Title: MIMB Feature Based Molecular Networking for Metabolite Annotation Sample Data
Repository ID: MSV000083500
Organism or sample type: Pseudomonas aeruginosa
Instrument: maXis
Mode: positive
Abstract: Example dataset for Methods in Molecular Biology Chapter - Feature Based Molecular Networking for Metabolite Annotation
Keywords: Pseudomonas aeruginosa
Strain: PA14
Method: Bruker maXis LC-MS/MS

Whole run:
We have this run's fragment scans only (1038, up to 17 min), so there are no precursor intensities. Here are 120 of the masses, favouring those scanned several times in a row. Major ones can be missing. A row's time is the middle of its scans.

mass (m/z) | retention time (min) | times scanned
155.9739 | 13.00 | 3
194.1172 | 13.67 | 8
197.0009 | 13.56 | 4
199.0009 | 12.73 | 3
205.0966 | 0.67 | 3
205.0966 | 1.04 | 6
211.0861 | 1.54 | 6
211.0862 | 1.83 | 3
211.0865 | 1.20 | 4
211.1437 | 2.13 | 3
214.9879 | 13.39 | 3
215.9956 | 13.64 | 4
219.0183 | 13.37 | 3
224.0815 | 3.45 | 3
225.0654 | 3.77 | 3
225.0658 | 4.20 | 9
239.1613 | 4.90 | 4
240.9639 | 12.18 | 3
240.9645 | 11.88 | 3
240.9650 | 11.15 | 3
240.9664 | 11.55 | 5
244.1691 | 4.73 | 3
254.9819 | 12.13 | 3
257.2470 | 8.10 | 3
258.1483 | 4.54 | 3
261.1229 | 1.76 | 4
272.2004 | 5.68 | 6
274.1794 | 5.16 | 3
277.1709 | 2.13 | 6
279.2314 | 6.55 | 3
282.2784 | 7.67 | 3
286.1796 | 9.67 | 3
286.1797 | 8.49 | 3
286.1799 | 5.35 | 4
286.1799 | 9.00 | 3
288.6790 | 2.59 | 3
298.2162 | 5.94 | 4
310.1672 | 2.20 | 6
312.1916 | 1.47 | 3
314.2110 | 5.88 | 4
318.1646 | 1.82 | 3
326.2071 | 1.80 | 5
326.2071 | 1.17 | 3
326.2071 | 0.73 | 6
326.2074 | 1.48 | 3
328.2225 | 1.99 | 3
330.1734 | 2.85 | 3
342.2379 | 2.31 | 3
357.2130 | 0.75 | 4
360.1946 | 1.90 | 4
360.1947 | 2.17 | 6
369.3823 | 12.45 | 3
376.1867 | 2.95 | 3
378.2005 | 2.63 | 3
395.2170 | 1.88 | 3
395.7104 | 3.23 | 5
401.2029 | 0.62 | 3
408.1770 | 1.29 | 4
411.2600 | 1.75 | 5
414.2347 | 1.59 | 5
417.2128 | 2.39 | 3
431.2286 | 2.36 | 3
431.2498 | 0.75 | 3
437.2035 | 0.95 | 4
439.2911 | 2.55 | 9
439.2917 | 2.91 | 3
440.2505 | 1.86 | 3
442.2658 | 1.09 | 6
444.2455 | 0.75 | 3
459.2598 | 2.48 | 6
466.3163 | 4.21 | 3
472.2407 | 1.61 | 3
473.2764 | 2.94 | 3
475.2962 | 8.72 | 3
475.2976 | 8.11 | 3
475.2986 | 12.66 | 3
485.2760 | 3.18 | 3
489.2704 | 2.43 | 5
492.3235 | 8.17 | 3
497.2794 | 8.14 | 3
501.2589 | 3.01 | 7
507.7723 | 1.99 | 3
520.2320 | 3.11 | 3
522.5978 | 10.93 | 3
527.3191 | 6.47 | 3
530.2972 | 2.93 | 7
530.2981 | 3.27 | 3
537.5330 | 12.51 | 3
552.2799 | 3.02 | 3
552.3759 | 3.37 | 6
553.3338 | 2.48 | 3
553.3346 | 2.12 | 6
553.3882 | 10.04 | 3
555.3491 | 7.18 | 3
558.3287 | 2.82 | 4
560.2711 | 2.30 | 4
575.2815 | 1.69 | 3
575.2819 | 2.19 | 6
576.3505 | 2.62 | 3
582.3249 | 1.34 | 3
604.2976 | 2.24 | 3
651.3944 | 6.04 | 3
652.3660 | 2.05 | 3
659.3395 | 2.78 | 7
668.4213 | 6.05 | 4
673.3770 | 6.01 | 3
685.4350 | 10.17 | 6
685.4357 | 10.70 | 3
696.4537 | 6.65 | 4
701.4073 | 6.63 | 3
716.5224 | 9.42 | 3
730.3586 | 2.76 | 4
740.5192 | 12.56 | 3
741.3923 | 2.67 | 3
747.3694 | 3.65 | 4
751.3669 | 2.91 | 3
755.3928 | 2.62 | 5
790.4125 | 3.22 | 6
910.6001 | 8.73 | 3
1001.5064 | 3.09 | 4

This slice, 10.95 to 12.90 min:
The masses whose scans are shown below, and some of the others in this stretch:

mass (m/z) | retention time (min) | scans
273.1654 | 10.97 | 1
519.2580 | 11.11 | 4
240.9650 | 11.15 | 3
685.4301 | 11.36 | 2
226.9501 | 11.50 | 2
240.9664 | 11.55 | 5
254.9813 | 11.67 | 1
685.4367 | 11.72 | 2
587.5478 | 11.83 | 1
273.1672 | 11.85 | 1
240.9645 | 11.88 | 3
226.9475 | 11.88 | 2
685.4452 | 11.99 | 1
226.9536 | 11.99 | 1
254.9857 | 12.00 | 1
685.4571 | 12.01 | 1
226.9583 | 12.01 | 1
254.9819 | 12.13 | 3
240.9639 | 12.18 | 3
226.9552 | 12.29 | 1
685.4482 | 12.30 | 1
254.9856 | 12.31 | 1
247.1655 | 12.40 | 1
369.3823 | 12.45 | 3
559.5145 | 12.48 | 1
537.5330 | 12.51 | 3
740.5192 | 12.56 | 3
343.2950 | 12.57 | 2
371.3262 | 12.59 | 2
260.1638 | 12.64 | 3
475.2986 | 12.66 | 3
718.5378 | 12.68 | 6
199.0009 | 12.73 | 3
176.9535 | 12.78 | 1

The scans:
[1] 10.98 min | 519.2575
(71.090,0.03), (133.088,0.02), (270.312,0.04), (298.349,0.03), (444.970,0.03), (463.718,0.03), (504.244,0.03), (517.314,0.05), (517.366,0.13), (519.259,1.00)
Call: Not annotated.

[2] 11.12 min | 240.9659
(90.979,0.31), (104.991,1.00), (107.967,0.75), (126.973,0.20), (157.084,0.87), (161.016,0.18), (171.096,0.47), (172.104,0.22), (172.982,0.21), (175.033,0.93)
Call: No annotation.

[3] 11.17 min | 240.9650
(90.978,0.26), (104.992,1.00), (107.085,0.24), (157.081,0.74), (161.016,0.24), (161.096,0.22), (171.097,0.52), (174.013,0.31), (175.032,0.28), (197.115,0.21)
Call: No confident match or formula.

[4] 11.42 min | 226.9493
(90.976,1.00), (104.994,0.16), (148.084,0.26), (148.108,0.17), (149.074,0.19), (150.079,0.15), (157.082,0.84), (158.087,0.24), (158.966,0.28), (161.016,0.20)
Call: Unknown.

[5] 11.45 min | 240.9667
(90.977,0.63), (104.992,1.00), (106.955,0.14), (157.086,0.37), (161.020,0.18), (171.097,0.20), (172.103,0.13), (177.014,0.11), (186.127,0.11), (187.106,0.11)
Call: Unknown.

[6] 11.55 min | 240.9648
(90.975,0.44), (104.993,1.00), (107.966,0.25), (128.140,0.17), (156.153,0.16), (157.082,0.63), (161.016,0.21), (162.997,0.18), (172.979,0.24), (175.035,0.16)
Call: Unknown.

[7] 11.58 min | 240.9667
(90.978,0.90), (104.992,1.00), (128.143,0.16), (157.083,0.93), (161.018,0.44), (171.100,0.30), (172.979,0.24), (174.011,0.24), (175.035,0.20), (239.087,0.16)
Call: Unassigned.

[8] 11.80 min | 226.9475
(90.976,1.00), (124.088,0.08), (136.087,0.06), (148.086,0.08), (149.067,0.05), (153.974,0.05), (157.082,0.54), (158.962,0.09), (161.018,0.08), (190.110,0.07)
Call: Unassigned.

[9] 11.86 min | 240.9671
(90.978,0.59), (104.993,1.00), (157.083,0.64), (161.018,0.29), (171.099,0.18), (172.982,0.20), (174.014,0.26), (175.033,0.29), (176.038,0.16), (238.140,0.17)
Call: Unassigned.

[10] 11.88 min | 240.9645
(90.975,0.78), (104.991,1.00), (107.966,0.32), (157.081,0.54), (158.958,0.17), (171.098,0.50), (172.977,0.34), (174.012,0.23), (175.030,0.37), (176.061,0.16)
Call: Not annotated.

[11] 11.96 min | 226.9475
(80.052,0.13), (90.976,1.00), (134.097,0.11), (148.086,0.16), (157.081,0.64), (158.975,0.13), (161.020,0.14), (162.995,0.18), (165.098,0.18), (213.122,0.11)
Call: Unknown.

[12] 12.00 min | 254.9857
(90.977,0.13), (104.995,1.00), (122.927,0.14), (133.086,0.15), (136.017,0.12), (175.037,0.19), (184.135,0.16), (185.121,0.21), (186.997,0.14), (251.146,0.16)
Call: Not annotated.

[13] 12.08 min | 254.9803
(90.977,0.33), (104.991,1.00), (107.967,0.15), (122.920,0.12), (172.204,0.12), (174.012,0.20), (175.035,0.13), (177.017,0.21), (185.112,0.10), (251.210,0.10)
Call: No annotation.

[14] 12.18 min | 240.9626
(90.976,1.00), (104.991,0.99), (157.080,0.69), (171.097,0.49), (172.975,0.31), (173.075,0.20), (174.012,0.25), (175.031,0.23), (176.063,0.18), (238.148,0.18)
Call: Unassigned.

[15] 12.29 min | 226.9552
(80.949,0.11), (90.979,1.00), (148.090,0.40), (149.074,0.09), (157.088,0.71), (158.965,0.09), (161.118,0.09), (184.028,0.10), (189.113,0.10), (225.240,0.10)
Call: Unknown.

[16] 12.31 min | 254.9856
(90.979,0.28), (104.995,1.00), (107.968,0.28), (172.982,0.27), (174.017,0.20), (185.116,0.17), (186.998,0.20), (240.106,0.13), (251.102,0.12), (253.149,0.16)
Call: No confident match or formula.

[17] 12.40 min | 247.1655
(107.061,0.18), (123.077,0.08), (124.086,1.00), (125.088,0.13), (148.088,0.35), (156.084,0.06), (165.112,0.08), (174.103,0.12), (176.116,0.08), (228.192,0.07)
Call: Best ion formula, uncertain: C12H19N6+. Estimated probability 0.86.
Peaks: 174.103: C10H12N3+ (loss of C2H7N3); 148.088: C8H10N3+ (loss of C4H9N3); 124.086: C6H10N3+; 107.061: C6H7N2+

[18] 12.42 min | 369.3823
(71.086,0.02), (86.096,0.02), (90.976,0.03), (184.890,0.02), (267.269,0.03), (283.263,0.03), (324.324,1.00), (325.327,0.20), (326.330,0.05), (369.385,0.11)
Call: [M+H]+ of C23H48N2O; probably Stearamidopropyl dimethylamine, CCCCCCCCCCCCCCCCCC(=O)NCCCN(C)C or a near isomer. Estimated probability 0.71. Likely class: Fatty Acyls.
Peaks: 369.385: C23H49N2O+ precursor; 324.324: C21H42NO+ (loss of C2H7N)

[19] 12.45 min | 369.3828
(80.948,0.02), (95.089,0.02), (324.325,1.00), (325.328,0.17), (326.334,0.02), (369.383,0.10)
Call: [M+H]+ of C23H48N2O; probably Stearamidopropyl dimethylamine, CCCCCCCCCCCCCCCCCC(=O)NCCCN(C)C or a near isomer. Estimated probability 0.76. Likely class: Fatty Acyls. A better scan would help confirm this.
Peaks: 369.383: C23H49N2O+ precursor; 324.325: C21H42NO+ (loss of C2H7N)

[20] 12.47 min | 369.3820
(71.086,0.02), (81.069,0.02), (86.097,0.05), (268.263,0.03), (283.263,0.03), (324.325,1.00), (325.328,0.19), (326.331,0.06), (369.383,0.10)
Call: [M+H]+ of C23H48N2O; probably Stearamidopropyl dimethylamine, CCCCCCCCCCCCCCCCCC(=O)NCCCN(C)C or a near isomer. Estimated probability 0.72. Likely class: Fatty Acyls.
Peaks: 369.383: C23H49N2O+ precursor; 324.325: C21H42NO+ (loss of C2H7N); 86.097: C5H12N+

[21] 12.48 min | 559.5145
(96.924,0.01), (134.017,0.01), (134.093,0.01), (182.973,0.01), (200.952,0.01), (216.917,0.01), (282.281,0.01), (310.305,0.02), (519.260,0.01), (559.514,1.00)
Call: Ion formula C34H68N2NaO2+; adduct and structure open. Another ion of the same compound would help confirm this.

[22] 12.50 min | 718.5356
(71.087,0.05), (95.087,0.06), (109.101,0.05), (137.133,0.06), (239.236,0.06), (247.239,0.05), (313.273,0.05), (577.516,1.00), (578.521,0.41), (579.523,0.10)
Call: Lipid: PE 34:1 (C39H76NO8P, [M+H]+).
Peaks: 577.516: C37H69O4+; 313.273: C19H37O3+; 239.236: C16H31O+; 137.133: C10H17+; 109.101: C8H13+

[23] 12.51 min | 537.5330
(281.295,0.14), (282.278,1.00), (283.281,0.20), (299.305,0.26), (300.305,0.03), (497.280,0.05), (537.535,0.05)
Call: Ranked ion formulas (unconfirmed): C34H69N2O2+ 0.29.

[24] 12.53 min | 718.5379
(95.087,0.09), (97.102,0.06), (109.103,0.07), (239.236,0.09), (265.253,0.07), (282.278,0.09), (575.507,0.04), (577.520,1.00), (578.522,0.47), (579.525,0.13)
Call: phosphatidylethanolamine; PE 34:1; C39H76NO8P; [M+H]+.
Peaks: 577.520: C37H69O4+; 575.507: C37H67O4+; 282.278: C18H36NO+; 265.253: C18H33O+; 239.236: C16H31O+

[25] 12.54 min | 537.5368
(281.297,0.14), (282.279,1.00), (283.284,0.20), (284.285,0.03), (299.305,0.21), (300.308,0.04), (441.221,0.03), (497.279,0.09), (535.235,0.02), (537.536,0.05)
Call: Ranked ion formulas (unconfirmed): C34H69N2O2+ 0.30.

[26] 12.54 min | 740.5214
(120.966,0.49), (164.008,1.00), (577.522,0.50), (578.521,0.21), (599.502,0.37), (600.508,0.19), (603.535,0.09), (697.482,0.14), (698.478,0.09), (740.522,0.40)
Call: Likely formula C39H76NO8P ([M+Na]+, ion C39H76NNaO8P+). Estimated probability 0.87. Likely class: Glycerophospholipids.
Peaks: 740.522: C39H76NNaO8P+ precursor; 599.502: C37H68NaO4+; 577.522: C37H69O4+; 164.008: C2H8NNaO4P+

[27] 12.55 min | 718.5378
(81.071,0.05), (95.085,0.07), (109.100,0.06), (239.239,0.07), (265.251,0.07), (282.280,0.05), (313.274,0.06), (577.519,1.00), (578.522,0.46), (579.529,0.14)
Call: Fragments are those of a phosphatidylethanolamine. Mass fits PE 34:1, C39H76NO8P, as [M+H]+. Sum composition; the individual chains are not resolved.
Peaks: 577.519: C37H69O4+; 313.274: C19H37O3+; 282.280: C18H36NO+; 109.100: C8H13+; 95.085: C7H11+

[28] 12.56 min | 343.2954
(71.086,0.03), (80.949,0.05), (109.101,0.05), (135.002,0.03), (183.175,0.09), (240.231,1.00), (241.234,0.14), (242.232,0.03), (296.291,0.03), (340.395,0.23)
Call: Ion formula C19H39N2O3+; adduct and structure open. Estimated probability 1.00. Likely class: Carboxylic acids and derivatives.
Peaks: 240.231: C15H30NO+; 183.175: C12H23O+; 109.101: C8H13+

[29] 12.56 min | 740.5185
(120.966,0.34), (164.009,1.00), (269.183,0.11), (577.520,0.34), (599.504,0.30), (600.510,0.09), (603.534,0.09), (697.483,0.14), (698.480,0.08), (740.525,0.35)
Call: Likely formula C39H76NO8P ([M+Na]+, ion C39H76NNaO8P+). Estimated probability 0.87. Likely class: Glycerophospholipids.
Peaks: 740.525: C39H76NNaO8P+ precursor; 603.534: C37H72NaO4+; 164.009: C2H8NNaO4P+

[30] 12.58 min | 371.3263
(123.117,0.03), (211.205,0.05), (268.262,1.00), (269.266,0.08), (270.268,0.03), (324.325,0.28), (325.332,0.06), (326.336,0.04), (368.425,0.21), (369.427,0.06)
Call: Best ion formula, uncertain: C21H43N2O3+. Estimated probability 0.77.
Peaks: 268.262: C17H34NO+; 211.205: C14H27O+

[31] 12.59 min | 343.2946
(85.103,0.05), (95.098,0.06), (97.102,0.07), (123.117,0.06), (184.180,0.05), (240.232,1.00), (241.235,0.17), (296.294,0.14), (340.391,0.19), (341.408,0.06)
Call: Ion formula C19H39N2O3+; adduct and structure open. Estimated probability 0.99.
Peaks: 240.232: C15H30NO+; 123.117: C9H15+

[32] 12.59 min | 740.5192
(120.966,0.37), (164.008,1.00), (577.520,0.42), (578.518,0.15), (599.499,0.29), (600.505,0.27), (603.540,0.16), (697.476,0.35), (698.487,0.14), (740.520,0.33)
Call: Likely formula C39H76NO8P ([M+Na]+, ion C39H76NNaO8P+). Estimated probability 0.75.
Peaks: 740.520: C39H76NNaO8P+ precursor; 697.476: C37H71NaO8P+ (loss of C2H5N); 599.499: C37H68NaO4+; 577.520: C37H69O4+; 164.008: C2H8NNaO4P+

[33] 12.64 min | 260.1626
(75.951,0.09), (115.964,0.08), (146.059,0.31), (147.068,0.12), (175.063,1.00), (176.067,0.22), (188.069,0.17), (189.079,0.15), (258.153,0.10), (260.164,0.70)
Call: Likely formula C16H21NO2 ([M+H]+, ion C16H22NO2+). Estimated probability 0.80. Likely class: Quinolines and derivatives.
Candidates for C16H21NO2 [M+H]+, with the chance of each: 0.14 2-heptyl-3-hydroxy-4(1H)-Quinolone, CCCCCCCc1nc2ccccc2c(O)c1O; 0.86 not listed
Peaks: 260.164: C16H22NO2+ precursor; 189.079: C11H11NO2+•; 175.063: C10H9NO2+•; 147.068: C9H9NO+•; 146.059: C9H8NO+

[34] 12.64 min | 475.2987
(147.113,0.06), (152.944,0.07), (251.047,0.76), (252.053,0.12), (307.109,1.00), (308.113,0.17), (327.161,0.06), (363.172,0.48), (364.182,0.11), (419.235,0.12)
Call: Likely formula C28H43O4P ([M+H]+, ion C28H44O4P+). Estimated probability 0.84. Likely class: Organic phosphoric acids and derivatives.
Candidates for C28H43O4P [M+H]+, with the chance of each: 0.38 bis(2,4-ditert-butylphenyl) hydrogen phosphate, CC(C)(C)c1ccc(OP(=O)(O)Oc2ccc(C(C)(C)C)cc2C(C)(C)C)c(C(C)(C)C)c1; 0.62 not listed
Peaks: 419.235: C24H36O4P+ (loss of C4H8); 363.172: C20H28O4P+; 307.109: C16H20O4P+; 251.047: C12H12O4P+

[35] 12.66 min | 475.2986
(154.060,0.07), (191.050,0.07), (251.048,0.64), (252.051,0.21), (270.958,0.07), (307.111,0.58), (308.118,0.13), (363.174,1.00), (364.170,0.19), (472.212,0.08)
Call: Best ion formula, uncertain: C28H44O4P+. A better scan would help confirm this. Estimated probability 0.87.
Candidates for C28H43O4P [M+H]+, with the chance of each: 0.22 CC(C)(C)CC(C)(C)c1ccc(OP(=O)(O)Oc2ccc(C(C)(C)CC(C)(C)C)cc2)cc1; 0.11 bis(4-tert-butylphenyl) 2-ethylhexyl phosphate, CCCCC(CC)COP(=O)(Oc1ccc(C(C)(C)C)cc1)Oc1ccc(C(C)(C)C)cc1; 0.10 bis(4-octylphenyl) hydrogen phosphate, CCCCCCCCc1ccc(OP(=O)(O)Oc2ccc(CCCCCCCC)cc2)cc1; 0.03 bis[4-(2-methylheptan-2-yl)phenyl] hydrogen phosphate, CCCCCC(C)(C)c1ccc(OP(=O)(O)Oc2ccc(C(C)(C)CCCCC)cc2)cc1; 0.54 not listed
Peaks: 363.174: C20H28O4P+; 308.118: C16H21O4P+•; 307.111: C16H20O4P+

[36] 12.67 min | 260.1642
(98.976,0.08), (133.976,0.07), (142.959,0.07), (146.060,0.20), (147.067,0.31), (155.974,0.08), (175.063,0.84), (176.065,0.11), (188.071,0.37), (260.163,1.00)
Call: [M+H]+ of C16H21NO2; a weak lead is 2-heptyl-3-hydroxy-4(1H)-Quinolone, CCCCCCCc1nc2ccccc2c(O)c1O or something close to it. Estimated probability 0.58. Likely class: Quinolines and derivatives.
Candidates for C16H21NO2 [M+H]+, with the chance of each: 0.43 2-heptyl-3-hydroxy-4(1H)-Quinolone, CCCCCCCc1nc2ccccc2c(O)c1O; 0.57 not listed
Peaks: 260.163: C16H22NO2+ precursor; 188.071: C11H10NO2+ (loss of C5H12); 175.063: C10H9NO2+•; 147.067: C9H9NO+•; 146.060: C9H8NO+

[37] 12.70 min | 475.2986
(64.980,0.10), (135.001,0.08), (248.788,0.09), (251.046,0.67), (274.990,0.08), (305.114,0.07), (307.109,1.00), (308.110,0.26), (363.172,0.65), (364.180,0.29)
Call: Best ion formula, uncertain: C28H44O4P+. A better scan would help confirm this. Estimated probability 0.87.
Candidates for C28H43O4P [M+H]+, with the chance of each: 0.22 CC(C)(C)CC(C)(C)c1ccc(OP(=O)(O)Oc2ccc(C(C)(C)CC(C)(C)C)cc2)cc1; 0.11 bis(4-tert-butylphenyl) 2-ethylhexyl phosphate, CCCCC(CC)COP(=O)(Oc1ccc(C(C)(C)C)cc1)Oc1ccc(C(C)(C)C)cc1; 0.10 bis(4-octylphenyl) hydrogen phosphate, CCCCCCCCc1ccc(OP(=O)(O)Oc2ccc(CCCCCCCC)cc2)cc1; 0.03 bis[4-(2-methylheptan-2-yl)phenyl] hydrogen phosphate, CCCCCC(C)(C)c1ccc(OP(=O)(O)Oc2ccc(C(C)(C)CCCCC)cc2)cc1; 0.54 not listed
Peaks: 364.180: C20H29O4P+•; 363.172: C20H28O4P+; 307.109: C16H20O4P+; 251.046: C12H12O4P+

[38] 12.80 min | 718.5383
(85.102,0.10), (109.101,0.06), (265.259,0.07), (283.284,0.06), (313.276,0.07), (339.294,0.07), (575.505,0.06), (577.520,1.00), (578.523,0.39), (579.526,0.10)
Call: Fragments are those of a phosphatidylethanolamine. Mass fits PE 34:1, C39H76NO8P, as [M+H]+.
Peaks: 577.520: C37H69O4+; 575.505: C37H67O4+; 109.101: C8H13+; 85.102: C6H13+

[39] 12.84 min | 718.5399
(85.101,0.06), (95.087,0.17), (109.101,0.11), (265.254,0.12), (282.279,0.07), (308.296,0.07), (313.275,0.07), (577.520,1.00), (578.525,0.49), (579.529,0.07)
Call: PE 34:1, C39H76NO8P, [M+H]+; phosphatidylethanolamine by its class-specific fragments.
Peaks: 577.520: C37H69O4+; 313.275: C19H37O3+; 308.296: C20H38NO+; 282.279: C18H36NO+; 265.254: C18H33O+; 109.101: C8H13+; 85.101: C6H13+

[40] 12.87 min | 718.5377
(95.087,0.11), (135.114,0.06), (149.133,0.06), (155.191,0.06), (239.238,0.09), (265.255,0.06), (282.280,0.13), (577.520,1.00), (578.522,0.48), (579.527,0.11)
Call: PE 34:1, C39H76NO8P, [M+H]+; phosphatidylethanolamine by its class-specific fragments.
Peaks: 577.520: C37H69O4+; 282.280: C18H36NO+; 239.238: C16H31O+; 149.133: C11H17+

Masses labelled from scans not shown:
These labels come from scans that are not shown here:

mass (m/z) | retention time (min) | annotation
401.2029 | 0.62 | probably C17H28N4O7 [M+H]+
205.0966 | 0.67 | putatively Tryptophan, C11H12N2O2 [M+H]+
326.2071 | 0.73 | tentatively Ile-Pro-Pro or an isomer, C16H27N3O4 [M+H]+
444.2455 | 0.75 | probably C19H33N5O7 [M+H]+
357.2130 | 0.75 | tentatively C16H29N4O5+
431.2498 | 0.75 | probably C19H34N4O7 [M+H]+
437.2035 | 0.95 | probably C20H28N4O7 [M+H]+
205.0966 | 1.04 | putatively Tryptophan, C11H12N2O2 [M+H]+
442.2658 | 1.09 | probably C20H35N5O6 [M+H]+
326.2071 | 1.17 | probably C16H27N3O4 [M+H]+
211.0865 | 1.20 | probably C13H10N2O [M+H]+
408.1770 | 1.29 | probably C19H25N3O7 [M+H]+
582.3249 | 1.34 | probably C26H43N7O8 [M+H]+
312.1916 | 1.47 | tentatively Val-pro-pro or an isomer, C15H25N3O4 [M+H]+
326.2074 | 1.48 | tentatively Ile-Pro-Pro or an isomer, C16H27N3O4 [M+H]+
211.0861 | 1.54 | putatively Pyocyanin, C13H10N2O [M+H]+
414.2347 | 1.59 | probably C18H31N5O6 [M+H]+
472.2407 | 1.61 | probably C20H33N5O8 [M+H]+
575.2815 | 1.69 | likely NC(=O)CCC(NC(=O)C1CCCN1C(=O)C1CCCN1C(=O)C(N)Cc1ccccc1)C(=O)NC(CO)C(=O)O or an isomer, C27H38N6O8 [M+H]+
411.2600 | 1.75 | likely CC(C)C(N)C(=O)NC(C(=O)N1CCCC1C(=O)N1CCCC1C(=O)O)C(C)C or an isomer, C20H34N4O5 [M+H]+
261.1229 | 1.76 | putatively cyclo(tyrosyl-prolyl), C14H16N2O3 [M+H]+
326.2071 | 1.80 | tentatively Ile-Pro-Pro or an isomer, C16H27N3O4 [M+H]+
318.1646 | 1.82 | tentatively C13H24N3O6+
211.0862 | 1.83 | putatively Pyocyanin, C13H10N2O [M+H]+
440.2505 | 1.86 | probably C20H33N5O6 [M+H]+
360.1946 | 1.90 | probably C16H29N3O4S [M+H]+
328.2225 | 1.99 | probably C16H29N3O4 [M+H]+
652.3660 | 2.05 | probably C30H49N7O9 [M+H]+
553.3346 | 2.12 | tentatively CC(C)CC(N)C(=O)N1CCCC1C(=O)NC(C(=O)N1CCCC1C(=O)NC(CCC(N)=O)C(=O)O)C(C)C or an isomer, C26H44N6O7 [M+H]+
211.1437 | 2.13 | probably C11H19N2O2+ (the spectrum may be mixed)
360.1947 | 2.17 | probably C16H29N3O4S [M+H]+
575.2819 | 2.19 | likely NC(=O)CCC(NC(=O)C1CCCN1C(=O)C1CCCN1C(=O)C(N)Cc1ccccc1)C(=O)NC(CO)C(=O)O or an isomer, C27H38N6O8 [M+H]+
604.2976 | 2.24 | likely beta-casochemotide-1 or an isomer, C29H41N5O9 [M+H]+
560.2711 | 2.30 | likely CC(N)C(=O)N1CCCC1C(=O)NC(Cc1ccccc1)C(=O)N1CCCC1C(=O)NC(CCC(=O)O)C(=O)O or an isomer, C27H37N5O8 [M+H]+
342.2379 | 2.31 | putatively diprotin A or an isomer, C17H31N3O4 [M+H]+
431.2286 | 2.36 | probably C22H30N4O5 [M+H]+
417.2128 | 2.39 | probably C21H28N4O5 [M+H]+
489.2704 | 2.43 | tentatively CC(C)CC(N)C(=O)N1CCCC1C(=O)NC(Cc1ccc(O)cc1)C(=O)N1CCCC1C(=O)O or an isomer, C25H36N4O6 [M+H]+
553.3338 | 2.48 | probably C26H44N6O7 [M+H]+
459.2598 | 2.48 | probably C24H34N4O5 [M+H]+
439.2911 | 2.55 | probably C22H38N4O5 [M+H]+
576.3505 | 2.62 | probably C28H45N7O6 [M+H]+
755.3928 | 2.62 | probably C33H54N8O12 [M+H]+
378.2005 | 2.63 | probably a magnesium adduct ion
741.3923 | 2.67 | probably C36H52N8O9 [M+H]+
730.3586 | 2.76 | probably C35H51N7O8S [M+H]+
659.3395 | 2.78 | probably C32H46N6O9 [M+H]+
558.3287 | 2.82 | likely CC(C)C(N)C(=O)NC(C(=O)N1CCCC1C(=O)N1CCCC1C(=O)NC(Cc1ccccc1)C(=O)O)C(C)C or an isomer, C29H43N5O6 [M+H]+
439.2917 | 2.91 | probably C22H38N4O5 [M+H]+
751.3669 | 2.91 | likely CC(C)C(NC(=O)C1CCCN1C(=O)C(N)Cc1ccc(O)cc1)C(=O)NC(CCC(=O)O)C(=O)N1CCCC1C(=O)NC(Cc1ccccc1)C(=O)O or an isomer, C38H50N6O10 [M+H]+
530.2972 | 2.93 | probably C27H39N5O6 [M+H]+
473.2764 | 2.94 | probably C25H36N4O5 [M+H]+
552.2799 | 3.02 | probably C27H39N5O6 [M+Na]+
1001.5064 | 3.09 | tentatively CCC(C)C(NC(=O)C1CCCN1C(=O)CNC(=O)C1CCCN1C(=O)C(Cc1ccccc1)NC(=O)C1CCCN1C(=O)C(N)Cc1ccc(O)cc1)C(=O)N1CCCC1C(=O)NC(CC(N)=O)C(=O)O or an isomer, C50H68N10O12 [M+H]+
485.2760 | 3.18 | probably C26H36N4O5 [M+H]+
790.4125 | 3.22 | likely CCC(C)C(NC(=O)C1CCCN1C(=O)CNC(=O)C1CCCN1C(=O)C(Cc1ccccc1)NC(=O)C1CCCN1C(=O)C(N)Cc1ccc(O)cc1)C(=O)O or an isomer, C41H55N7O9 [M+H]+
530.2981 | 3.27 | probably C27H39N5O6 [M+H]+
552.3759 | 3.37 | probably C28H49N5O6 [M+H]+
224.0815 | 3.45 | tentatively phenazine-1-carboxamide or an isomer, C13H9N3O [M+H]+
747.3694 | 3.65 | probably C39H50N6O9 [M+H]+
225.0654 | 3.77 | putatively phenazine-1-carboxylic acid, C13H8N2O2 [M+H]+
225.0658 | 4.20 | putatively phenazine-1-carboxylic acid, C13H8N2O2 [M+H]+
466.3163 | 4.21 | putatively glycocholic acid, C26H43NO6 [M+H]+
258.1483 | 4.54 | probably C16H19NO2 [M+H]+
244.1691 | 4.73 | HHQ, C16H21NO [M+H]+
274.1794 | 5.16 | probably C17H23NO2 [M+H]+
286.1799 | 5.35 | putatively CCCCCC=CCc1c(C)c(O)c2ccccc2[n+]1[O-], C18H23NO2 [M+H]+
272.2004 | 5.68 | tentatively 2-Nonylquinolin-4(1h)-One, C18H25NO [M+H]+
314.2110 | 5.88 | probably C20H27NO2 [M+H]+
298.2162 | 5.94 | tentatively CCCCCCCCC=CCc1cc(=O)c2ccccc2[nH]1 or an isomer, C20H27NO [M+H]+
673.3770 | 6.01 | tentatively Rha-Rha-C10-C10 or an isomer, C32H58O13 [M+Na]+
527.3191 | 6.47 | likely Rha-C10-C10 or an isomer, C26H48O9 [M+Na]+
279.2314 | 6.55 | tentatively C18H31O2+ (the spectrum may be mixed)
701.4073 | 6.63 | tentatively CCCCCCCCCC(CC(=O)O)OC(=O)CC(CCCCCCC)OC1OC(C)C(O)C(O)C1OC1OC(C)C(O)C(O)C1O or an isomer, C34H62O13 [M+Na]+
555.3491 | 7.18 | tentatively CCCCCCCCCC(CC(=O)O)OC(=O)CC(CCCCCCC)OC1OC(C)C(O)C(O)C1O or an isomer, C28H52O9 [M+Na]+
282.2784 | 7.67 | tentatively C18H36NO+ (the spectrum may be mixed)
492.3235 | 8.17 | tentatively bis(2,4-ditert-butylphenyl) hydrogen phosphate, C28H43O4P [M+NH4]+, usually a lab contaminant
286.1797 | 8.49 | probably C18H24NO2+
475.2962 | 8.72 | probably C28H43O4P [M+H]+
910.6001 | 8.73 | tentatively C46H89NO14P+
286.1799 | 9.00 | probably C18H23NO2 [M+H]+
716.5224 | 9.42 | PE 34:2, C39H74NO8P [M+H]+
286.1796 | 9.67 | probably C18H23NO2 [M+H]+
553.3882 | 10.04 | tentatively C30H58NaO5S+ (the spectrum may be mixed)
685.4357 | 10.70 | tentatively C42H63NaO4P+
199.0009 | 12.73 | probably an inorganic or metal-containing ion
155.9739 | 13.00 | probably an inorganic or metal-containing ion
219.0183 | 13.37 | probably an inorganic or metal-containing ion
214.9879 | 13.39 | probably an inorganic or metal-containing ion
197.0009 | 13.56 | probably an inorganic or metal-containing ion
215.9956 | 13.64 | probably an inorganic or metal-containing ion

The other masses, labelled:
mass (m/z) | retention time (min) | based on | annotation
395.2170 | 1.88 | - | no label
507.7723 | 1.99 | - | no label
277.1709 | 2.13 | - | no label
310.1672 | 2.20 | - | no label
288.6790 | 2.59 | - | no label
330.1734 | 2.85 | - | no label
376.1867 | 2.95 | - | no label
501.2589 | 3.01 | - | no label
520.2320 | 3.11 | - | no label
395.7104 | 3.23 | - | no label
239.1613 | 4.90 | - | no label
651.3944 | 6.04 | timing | probably [M+H]+ of the molecule that gives 673.3770 (tentatively Rha-Rha-C10-C10 or an isomer)
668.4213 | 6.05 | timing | probably [M+NH4]+ of the molecule that gives 673.3770 (tentatively Rha-Rha-C10-C10 or an isomer)
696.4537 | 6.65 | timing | probably [M+NH4]+ of the molecule that gives 701.4073 (C34H62O13)
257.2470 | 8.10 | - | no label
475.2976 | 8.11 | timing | probably [M+H]+ of the molecule that gives 492.3235 (C28H43O4P), usually a lab contaminant
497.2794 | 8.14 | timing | probably [M+Na]+ of the molecule that gives 492.3235 (C28H43O4P), usually a lab contaminant
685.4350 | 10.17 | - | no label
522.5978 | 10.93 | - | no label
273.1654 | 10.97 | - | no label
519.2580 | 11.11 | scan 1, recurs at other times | no label (perhaps background, or a peak's tail)
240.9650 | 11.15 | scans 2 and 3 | no label
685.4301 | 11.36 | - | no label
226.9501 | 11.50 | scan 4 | no label
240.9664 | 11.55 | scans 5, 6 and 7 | no label
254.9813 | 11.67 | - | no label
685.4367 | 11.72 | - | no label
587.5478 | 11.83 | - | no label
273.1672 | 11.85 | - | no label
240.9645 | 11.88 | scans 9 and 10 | no label
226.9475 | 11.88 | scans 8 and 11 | no label
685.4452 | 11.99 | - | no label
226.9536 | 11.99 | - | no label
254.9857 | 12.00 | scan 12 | no label
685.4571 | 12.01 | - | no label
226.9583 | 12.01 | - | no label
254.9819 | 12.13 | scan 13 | no label
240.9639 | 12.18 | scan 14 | no label
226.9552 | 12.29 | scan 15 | no label
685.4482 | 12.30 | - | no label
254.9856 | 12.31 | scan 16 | no label
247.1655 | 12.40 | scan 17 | tentatively C12H19N6+
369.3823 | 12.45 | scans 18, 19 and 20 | likely Stearamidopropyl dimethylamine or an isomer, C23H48N2O [M+H]+, usually a lab contaminant
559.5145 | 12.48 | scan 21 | probably C34H68N2NaO2+
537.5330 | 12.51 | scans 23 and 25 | no label
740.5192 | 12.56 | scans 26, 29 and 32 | probably C39H76NO8P [M+Na]+
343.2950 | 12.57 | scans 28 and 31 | C19H39N2O3+
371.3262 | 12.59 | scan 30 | tentatively C21H43N2O3+
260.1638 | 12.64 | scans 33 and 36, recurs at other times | tentatively 2-heptyl-3-hydroxy-4(1H)-Quinolone or an isomer, C16H21NO2 [M+H]+ (perhaps background, or a peak's tail)
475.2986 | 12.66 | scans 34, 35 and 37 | probably C28H43O4P [M+H]+
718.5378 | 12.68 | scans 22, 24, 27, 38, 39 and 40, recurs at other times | PE 34:1, C39H76NO8P [M+H]+ (perhaps background, or a peak's tail)
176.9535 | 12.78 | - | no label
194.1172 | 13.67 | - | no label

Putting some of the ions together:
- At 6.01 min, 3 masses probably come from one molecule, tentatively Rha-Rha-C10-C10 or an isomer (C32H58O13): 673.3770 [M+Na]+, 651.3944 [M+H]+ and 668.4213 [M+NH4]+.
- At 6.63 min, 2 masses probably come from one molecule, tentatively CCCCCCCCCC(CC(=O)O)OC(=O)CC(CCCCCCC)OC1OC(C)C(O)C(O)C1OC1OC(C)C(O)C(O)C1O or an isomer (C34H62O13): 701.4073 [M+Na]+ and 696.4537 [M+NH4]+.
- At 8.17 min, 3 masses probably come from one molecule, tentatively bis(2,4-ditert-butylphenyl) hydrogen phosphate (C28H43O4P), usually a lab contaminant: 492.3235 [M+NH4]+, 475.2976 [M+H]+ and 497.2794 [M+Na]+.